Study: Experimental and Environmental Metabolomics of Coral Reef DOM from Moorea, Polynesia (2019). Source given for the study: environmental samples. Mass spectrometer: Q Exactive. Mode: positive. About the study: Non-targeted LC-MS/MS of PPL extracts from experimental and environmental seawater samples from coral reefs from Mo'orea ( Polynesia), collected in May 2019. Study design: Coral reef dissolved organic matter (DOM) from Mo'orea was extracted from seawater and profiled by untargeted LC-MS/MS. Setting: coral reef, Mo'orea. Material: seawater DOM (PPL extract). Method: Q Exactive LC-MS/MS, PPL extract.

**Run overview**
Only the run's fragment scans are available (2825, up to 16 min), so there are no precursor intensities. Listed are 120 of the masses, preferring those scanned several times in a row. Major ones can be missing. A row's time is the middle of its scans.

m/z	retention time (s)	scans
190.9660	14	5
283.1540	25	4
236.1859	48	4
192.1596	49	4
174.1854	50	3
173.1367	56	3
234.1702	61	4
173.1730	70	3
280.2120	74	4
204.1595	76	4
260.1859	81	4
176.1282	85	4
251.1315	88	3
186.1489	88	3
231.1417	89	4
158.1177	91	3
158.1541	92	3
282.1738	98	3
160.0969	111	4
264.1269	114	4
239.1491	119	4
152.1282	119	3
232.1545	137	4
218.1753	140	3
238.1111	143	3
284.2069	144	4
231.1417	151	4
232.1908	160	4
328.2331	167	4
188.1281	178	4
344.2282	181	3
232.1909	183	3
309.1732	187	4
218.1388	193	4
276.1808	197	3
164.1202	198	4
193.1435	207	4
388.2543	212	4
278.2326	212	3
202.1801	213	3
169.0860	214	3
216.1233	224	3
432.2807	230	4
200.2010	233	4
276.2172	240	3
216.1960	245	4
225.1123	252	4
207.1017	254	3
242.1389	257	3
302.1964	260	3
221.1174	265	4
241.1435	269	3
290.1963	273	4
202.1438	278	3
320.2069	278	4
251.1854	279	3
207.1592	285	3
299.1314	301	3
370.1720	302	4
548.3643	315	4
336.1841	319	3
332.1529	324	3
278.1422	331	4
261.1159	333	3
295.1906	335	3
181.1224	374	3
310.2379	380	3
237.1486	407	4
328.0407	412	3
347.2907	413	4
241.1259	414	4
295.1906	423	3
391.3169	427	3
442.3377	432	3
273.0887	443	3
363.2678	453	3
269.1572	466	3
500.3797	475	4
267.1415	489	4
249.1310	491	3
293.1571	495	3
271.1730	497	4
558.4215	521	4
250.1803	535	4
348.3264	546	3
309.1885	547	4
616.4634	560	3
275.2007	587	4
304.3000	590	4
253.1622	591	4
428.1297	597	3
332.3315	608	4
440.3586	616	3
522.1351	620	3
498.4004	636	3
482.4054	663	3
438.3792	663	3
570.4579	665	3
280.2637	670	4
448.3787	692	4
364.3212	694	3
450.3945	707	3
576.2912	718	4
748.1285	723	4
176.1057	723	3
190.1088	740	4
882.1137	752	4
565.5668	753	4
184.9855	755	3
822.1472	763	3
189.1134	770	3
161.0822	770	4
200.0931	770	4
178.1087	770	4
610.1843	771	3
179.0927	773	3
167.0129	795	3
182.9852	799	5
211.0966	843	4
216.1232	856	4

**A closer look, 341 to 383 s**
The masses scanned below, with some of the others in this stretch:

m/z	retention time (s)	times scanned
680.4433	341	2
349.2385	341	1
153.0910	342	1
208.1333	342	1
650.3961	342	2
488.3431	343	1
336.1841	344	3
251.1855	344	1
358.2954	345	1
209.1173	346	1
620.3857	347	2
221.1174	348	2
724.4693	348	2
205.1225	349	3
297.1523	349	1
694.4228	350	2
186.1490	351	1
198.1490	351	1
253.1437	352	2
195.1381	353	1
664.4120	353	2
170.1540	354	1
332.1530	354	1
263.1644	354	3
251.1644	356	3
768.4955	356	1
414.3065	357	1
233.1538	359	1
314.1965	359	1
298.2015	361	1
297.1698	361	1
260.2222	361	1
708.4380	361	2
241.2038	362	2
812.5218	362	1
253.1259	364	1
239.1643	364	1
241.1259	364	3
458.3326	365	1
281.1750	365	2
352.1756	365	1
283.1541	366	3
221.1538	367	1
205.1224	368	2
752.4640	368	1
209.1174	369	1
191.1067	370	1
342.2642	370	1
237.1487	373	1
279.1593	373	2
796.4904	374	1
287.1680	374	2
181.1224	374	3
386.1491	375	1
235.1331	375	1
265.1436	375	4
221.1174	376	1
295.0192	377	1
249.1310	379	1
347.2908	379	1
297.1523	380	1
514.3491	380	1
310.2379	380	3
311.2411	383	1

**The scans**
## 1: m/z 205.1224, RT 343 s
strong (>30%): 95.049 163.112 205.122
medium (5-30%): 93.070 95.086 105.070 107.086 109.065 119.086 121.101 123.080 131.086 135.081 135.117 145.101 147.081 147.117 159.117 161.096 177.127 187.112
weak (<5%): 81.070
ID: Assigned ions: 163.112 C11H15O+, 145.101 C11H13+, 95.049 C6H7O+. Ion formula C13H17O2+; adduct and structure open.

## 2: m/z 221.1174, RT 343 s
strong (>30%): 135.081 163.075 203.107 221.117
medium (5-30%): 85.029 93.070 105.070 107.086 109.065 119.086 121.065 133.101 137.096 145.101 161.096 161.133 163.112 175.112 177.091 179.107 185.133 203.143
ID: Fragments: 203.107 C13H15O2+, 179.107 C11H15O2+, 177.091 C11H13O2+, 163.075 C10H11O2+, 161.096 C11H13O+, 135.081 C9H11O+. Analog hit: artemisinin | CC1CCC2C(C)C(=O)OC3OC4(C)CCC1C32OO4 | [M+H-2H2O]+ | delta -26.0157 | -C2H2. That gives C13H17O3+. The formula is firmer than the structure.

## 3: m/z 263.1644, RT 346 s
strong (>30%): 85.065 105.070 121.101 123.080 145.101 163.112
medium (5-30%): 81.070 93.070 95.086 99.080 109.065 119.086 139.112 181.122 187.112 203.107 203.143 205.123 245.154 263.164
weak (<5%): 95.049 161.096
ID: Assigned product ions: 163.112 C11H15O+, 145.101 C11H13+, 105.070 C8H9+, 85.065 C5H9O+. Ion formula C16H23O3+; adduct and structure open.

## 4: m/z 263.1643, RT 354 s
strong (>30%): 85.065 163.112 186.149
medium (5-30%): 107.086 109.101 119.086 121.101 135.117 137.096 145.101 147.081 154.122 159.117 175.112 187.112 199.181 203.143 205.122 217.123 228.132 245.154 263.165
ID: Neutral losses: H2O to 245.154, C2H6O to 217.123, C2H4O2 to 203.143. Assigned product ions: 163.112 C11H15O+, 85.065 C5H9O+. Ion formula C16H23O3+; adduct and structure open.

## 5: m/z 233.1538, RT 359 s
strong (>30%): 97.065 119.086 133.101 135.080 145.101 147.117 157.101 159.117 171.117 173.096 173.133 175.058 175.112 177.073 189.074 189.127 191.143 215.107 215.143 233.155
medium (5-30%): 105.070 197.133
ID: Neutral losses: H2O to 215.143, 2 H2O to 197.133, C2H2O to 191.143, C2H4O2 to 173.133. Fragment formulas: 215.143 C15H19O+, 175.112 C12H15O+, 173.133 C13H17+. Ion formula C15H21O2+; adduct and structure open.

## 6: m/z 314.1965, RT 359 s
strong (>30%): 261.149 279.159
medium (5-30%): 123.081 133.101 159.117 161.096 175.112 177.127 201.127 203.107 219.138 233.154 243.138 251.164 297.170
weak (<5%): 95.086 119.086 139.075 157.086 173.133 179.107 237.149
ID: Peaks explained: 279.159 C16H23O4+, 261.149 C16H21O3+. Likely formula C16H24O5 ([M+NH4]+, ion C16H28NO5+).

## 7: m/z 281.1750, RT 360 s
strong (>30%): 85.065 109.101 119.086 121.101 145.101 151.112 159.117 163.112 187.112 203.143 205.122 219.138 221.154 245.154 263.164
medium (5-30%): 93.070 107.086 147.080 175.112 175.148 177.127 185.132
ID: Fragment formulas: 119.086 C9H11+, 85.065 C5H9O+. Ion formula C16H25O4+; adduct and structure open.

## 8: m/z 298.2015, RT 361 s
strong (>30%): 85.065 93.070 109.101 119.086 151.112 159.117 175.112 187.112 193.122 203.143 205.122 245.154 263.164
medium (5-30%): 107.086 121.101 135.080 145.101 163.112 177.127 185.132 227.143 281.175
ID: Peaks explained: 263.164 C16H23O3+, 245.154 C16H21O2+, 193.122 C12H17O2+, 151.112 C10H15O+, 109.101 C8H13+, 85.065 C5H9O+. Ion formula C16H28NO4+; adduct and structure open.

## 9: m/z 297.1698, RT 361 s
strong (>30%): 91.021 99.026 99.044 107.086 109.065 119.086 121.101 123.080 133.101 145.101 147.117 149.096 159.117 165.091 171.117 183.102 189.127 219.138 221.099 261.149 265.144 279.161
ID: Appears at about the same time as scan 6, and together they fit one molecule, C16H24O5, as [M+NH4]+ there and [M+H]+ here. The ion is then C16H25O5+.

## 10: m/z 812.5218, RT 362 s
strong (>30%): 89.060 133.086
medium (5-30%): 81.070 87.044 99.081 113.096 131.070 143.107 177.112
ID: Fragments: 133.086 C6H13O3+, 89.060 C4H9O2+. Likely formula C36H74O18 ([M+NH4]+, ion C36H78NO18+). Likely class: Organooxygen compounds.

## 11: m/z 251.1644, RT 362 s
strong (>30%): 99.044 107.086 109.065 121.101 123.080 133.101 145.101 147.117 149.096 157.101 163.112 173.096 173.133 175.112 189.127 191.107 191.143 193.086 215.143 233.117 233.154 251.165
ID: Peaks explained: 233.154 C15H21O2+, 215.143 C15H19O+. Likely formula C15H22O3 ([M+H]+, ion C15H23O3+).

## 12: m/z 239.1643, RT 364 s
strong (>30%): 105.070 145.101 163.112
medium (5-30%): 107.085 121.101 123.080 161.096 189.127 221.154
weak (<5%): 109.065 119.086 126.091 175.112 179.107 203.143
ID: Peaks explained: 163.112 C11H15O+, 145.101 C11H13+, 105.070 C8H9+. Ion formula C14H23O3+; adduct and structure open.

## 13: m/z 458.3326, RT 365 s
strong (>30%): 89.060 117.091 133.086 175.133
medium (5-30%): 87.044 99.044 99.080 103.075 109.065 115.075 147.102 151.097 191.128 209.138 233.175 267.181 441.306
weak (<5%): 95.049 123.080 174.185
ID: Assigned product ions: 233.175 C12H25O4+, 175.133 C9H19O3+, 151.097 C6H15O4+, 133.086 C6H13O3+, 117.091 C6H13O2+, 89.060 C4H9O2+. Likely formula C21H44O9 ([M+NH4]+, ion C21H48NO9+).
Candidates for C21H44O9 [M+NH4]+, with the chance of each: CC(CO)OCC(C)OCC(C)OCC(C)OCC(C)OCCOCCOCCO (in silico), p=4%; CC(CO)OCC(C)OCC(C)OCC(C)OCC(C)OCC(C)OCC(O)CO, p=3%; OCCCOCCCOCCCOCCCOCCCOCCCOCC(O)CO (in silico), p=3%; something else, p=90%

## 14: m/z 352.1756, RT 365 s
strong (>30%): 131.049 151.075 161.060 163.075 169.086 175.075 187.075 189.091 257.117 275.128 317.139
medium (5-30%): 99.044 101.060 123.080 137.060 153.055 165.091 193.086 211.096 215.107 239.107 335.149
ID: Fragments: 257.117 C16H17O3+, 163.075 C10H11O2+, 161.060 C10H9O2+, 131.049 C9H7O+. Ion formula C18H26NO6+; adduct and structure open.

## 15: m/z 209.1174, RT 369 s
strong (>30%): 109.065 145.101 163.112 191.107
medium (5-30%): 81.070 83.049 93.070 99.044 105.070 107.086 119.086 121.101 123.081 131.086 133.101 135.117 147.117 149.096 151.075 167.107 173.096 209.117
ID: Peaks explained: 191.107 C12H15O2+, 163.112 C11H15O+, 145.101 C11H13+, 109.065 C7H9O+. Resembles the [M+H]+ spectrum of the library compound (CC(C(=O)O)=C1CCC2(C)CCC(=O)C(C)C2C1=O, m/z 265.1434); the precursor differs by -C3H4O. So [M+H]+ of C12H16O3. The scaffold is a hypothesis.

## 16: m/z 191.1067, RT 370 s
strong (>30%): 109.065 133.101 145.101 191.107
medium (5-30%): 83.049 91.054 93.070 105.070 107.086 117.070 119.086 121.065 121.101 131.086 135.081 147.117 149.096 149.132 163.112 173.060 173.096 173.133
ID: Elutes with scan 15, and the two masses fit one molecule, C12H16O3, as [M+H]+ there and [M+H-H2O]+ here. The ion is then C12H15O2+.

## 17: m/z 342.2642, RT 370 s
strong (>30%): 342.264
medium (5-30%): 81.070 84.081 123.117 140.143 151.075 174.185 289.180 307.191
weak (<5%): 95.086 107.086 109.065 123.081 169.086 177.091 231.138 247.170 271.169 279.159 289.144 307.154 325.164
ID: Fragment formulas: 140.143 C9H18N+, 123.117 C9H15+, 81.070 C6H9+. Ion formula C19H36NO4+; adduct and structure open.

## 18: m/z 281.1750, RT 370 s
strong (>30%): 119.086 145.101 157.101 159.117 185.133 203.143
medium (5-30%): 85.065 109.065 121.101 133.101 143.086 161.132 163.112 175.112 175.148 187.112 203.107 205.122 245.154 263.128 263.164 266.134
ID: Assigned product ions: 203.143 C14H19O+, 185.133 C14H17+, 145.101 C11H13+. Likely formula C16H24O4 ([M+H]+, ion C16H25O4+).

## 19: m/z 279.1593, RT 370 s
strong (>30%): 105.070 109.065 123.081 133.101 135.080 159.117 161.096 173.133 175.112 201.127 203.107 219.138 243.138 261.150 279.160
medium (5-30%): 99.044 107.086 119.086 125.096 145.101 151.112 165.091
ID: Assigned product ions: 261.150 C16H21O3+, 219.138 C14H19O2+, 203.107 C13H15O2+, 201.127 C14H17O+, 161.096 C11H13O+, 133.101 C10H13+. Level 3: related to the [M+H]+ ion of Eremofortin B, C=C(C)C1CC2(C)C(=CC1=O)C1OC1C(O)C2C, with +CH2O (+30.0106 Da). Ion C16H23O4+, neutral C16H22O4. The link is tentative.

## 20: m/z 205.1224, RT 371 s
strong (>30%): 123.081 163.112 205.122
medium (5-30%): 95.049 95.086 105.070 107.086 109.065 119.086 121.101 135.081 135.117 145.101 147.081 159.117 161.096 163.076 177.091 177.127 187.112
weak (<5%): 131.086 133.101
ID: Fragment formulas: 163.112 C11H15O+, 145.101 C11H13+, 135.117 C10H15+, 95.086 C7H11+. Ion formula C13H17O2+; adduct and structure open.

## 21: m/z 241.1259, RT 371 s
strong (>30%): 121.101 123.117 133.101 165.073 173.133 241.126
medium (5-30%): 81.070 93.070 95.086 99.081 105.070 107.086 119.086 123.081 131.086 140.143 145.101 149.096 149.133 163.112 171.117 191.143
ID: Assigned product ions: 173.133 C13H17+, 133.101 C10H13+. Tentative composition C13H21O2S+.

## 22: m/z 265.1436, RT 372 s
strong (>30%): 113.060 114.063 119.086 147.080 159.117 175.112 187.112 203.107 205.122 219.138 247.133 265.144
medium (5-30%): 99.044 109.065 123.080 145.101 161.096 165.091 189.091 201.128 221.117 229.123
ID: Fragment formulas: 247.133 C15H19O3+, 205.122 C13H17O2+, 175.112 C12H15O+. Ion formula C15H21O4+; adduct and structure open.

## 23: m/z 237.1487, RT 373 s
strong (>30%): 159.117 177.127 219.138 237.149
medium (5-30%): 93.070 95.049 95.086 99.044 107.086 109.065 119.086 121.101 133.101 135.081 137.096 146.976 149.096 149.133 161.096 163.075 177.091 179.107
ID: Assigned ions: 219.138 C14H19O2+, 177.127 C12H17O+, 159.117 C12H15+. Likely formula C14H20O3 ([M+H]+, ion C14H21O3+).

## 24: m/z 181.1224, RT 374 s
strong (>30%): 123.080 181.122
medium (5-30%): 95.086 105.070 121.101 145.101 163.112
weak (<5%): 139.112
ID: Ion formula C11H17O2+; adduct and structure open.

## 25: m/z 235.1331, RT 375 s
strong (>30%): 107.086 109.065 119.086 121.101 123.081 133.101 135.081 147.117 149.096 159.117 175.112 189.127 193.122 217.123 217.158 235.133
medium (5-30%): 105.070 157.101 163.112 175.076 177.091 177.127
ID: Assigned product ions: 217.123 C14H17O2+, 175.112 C12H15O+, 159.117 C12H15+, 135.081 C9H11O+. Ion formula C14H19O3+; adduct and structure open.

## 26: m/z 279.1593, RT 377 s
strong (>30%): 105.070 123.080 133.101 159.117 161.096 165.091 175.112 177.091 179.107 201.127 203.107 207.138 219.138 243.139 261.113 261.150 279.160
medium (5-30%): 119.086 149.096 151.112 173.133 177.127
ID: Peaks explained: 261.150 C16H21O3+, 219.138 C14H19O2+, 203.107 C13H15O2+, 177.091 C11H13O2+, 165.091 C10H13O2+, 161.096 C11H13O+. Ion formula C16H23O4+; adduct and structure open.

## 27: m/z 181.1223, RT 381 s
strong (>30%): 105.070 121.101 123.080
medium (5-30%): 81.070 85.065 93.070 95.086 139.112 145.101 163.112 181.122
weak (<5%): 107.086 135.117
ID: Fragment formulas: 163.112 C11H15O+, 145.101 C11H13+, 105.070 C8H9+, 95.086 C7H11+, 93.070 C7H9+, 81.070 C6H9+. Ion formula C11H17O2+; adduct and structure open.

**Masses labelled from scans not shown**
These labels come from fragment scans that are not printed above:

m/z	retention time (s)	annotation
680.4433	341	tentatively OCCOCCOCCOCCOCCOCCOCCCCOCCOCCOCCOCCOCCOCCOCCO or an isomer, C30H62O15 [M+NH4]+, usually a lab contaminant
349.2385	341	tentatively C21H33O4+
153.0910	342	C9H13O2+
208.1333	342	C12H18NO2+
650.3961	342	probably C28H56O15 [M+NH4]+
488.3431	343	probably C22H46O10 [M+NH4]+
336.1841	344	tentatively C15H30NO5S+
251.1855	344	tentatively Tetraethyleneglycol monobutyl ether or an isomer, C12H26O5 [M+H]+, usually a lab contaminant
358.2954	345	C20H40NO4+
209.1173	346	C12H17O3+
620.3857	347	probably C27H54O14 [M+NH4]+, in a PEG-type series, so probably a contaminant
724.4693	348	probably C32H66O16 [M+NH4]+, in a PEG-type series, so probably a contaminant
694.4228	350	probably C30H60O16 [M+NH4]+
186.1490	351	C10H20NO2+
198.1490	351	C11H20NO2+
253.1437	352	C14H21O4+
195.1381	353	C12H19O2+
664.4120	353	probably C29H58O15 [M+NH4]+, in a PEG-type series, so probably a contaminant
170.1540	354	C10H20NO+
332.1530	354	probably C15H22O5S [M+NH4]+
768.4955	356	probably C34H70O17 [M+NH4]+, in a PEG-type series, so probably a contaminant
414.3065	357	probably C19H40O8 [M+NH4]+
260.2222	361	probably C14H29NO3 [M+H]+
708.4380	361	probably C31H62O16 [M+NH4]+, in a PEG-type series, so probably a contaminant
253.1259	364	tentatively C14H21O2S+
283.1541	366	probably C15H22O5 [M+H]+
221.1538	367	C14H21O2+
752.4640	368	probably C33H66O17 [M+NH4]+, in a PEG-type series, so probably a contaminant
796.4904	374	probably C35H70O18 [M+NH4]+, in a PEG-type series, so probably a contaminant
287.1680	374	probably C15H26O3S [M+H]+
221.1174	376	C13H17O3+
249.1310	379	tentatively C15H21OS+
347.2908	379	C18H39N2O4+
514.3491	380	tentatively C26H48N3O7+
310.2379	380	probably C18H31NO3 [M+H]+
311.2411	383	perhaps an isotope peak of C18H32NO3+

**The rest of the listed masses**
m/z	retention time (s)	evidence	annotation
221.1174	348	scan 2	C13H17O3+
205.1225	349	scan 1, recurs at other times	C13H17O2+ (perhaps background, or a peak's tail)
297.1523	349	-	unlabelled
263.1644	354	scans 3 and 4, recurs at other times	C16H23O3+ (perhaps background, or a peak's tail)
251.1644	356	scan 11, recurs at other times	probably C15H22O3 [M+H]+ (perhaps background, or a peak's tail)
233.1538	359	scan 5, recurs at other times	C15H21O2+ (perhaps background, or a peak's tail)
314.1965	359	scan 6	probably C16H24O5 [M+NH4]+
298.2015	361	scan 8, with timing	probably [M+NH4]+ of the molecule that gives 281.1750 (C16H24O4)
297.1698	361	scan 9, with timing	probably [M+H]+ of the molecule that gives 314.1965 (C16H24O5)
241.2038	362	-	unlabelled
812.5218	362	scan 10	probably C36H74O18 [M+NH4]+, in a PEG-type series, so probably a contaminant
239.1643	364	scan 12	C14H23O3+
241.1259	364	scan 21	tentatively C13H21O2S+
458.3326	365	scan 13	probably C21H44O9 [M+NH4]+
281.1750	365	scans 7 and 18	probably C16H24O4 [M+H]+
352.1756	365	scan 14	C18H26NO6+
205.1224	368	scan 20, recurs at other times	C13H17O2+ (perhaps background, or a peak's tail)
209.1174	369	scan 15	probably C12H16O3 [M+H]+
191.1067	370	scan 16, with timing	probably [M+H-H2O]+ of the molecule that gives 209.1174 (C12H16O3)
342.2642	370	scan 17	C19H36NO4+
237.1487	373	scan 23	probably C14H20O3 [M+H]+
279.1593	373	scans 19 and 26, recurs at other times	probably C16H22O4 [M+H]+ (perhaps background, or a peak's tail)
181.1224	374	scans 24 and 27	C11H17O2+
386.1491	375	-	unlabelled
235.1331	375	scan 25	C14H19O3+
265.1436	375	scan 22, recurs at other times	C15H21O4+ (perhaps background, or a peak's tail)
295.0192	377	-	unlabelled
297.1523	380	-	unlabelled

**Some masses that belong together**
- At 359 s, 2 masses probably come from one molecule, C16H24O5: 314.1965 [M+NH4]+ and 297.1698 [M+H]+.
- At 365 s, 2 masses probably come from one molecule, C16H24O4: 281.1750 [M+H]+ and 298.2015 [M+NH4]+.
- At 369 s, 2 masses probably come from one molecule, C12H16O3: 209.1174 [M+H]+ and 191.1067 [M+H-H2O]+.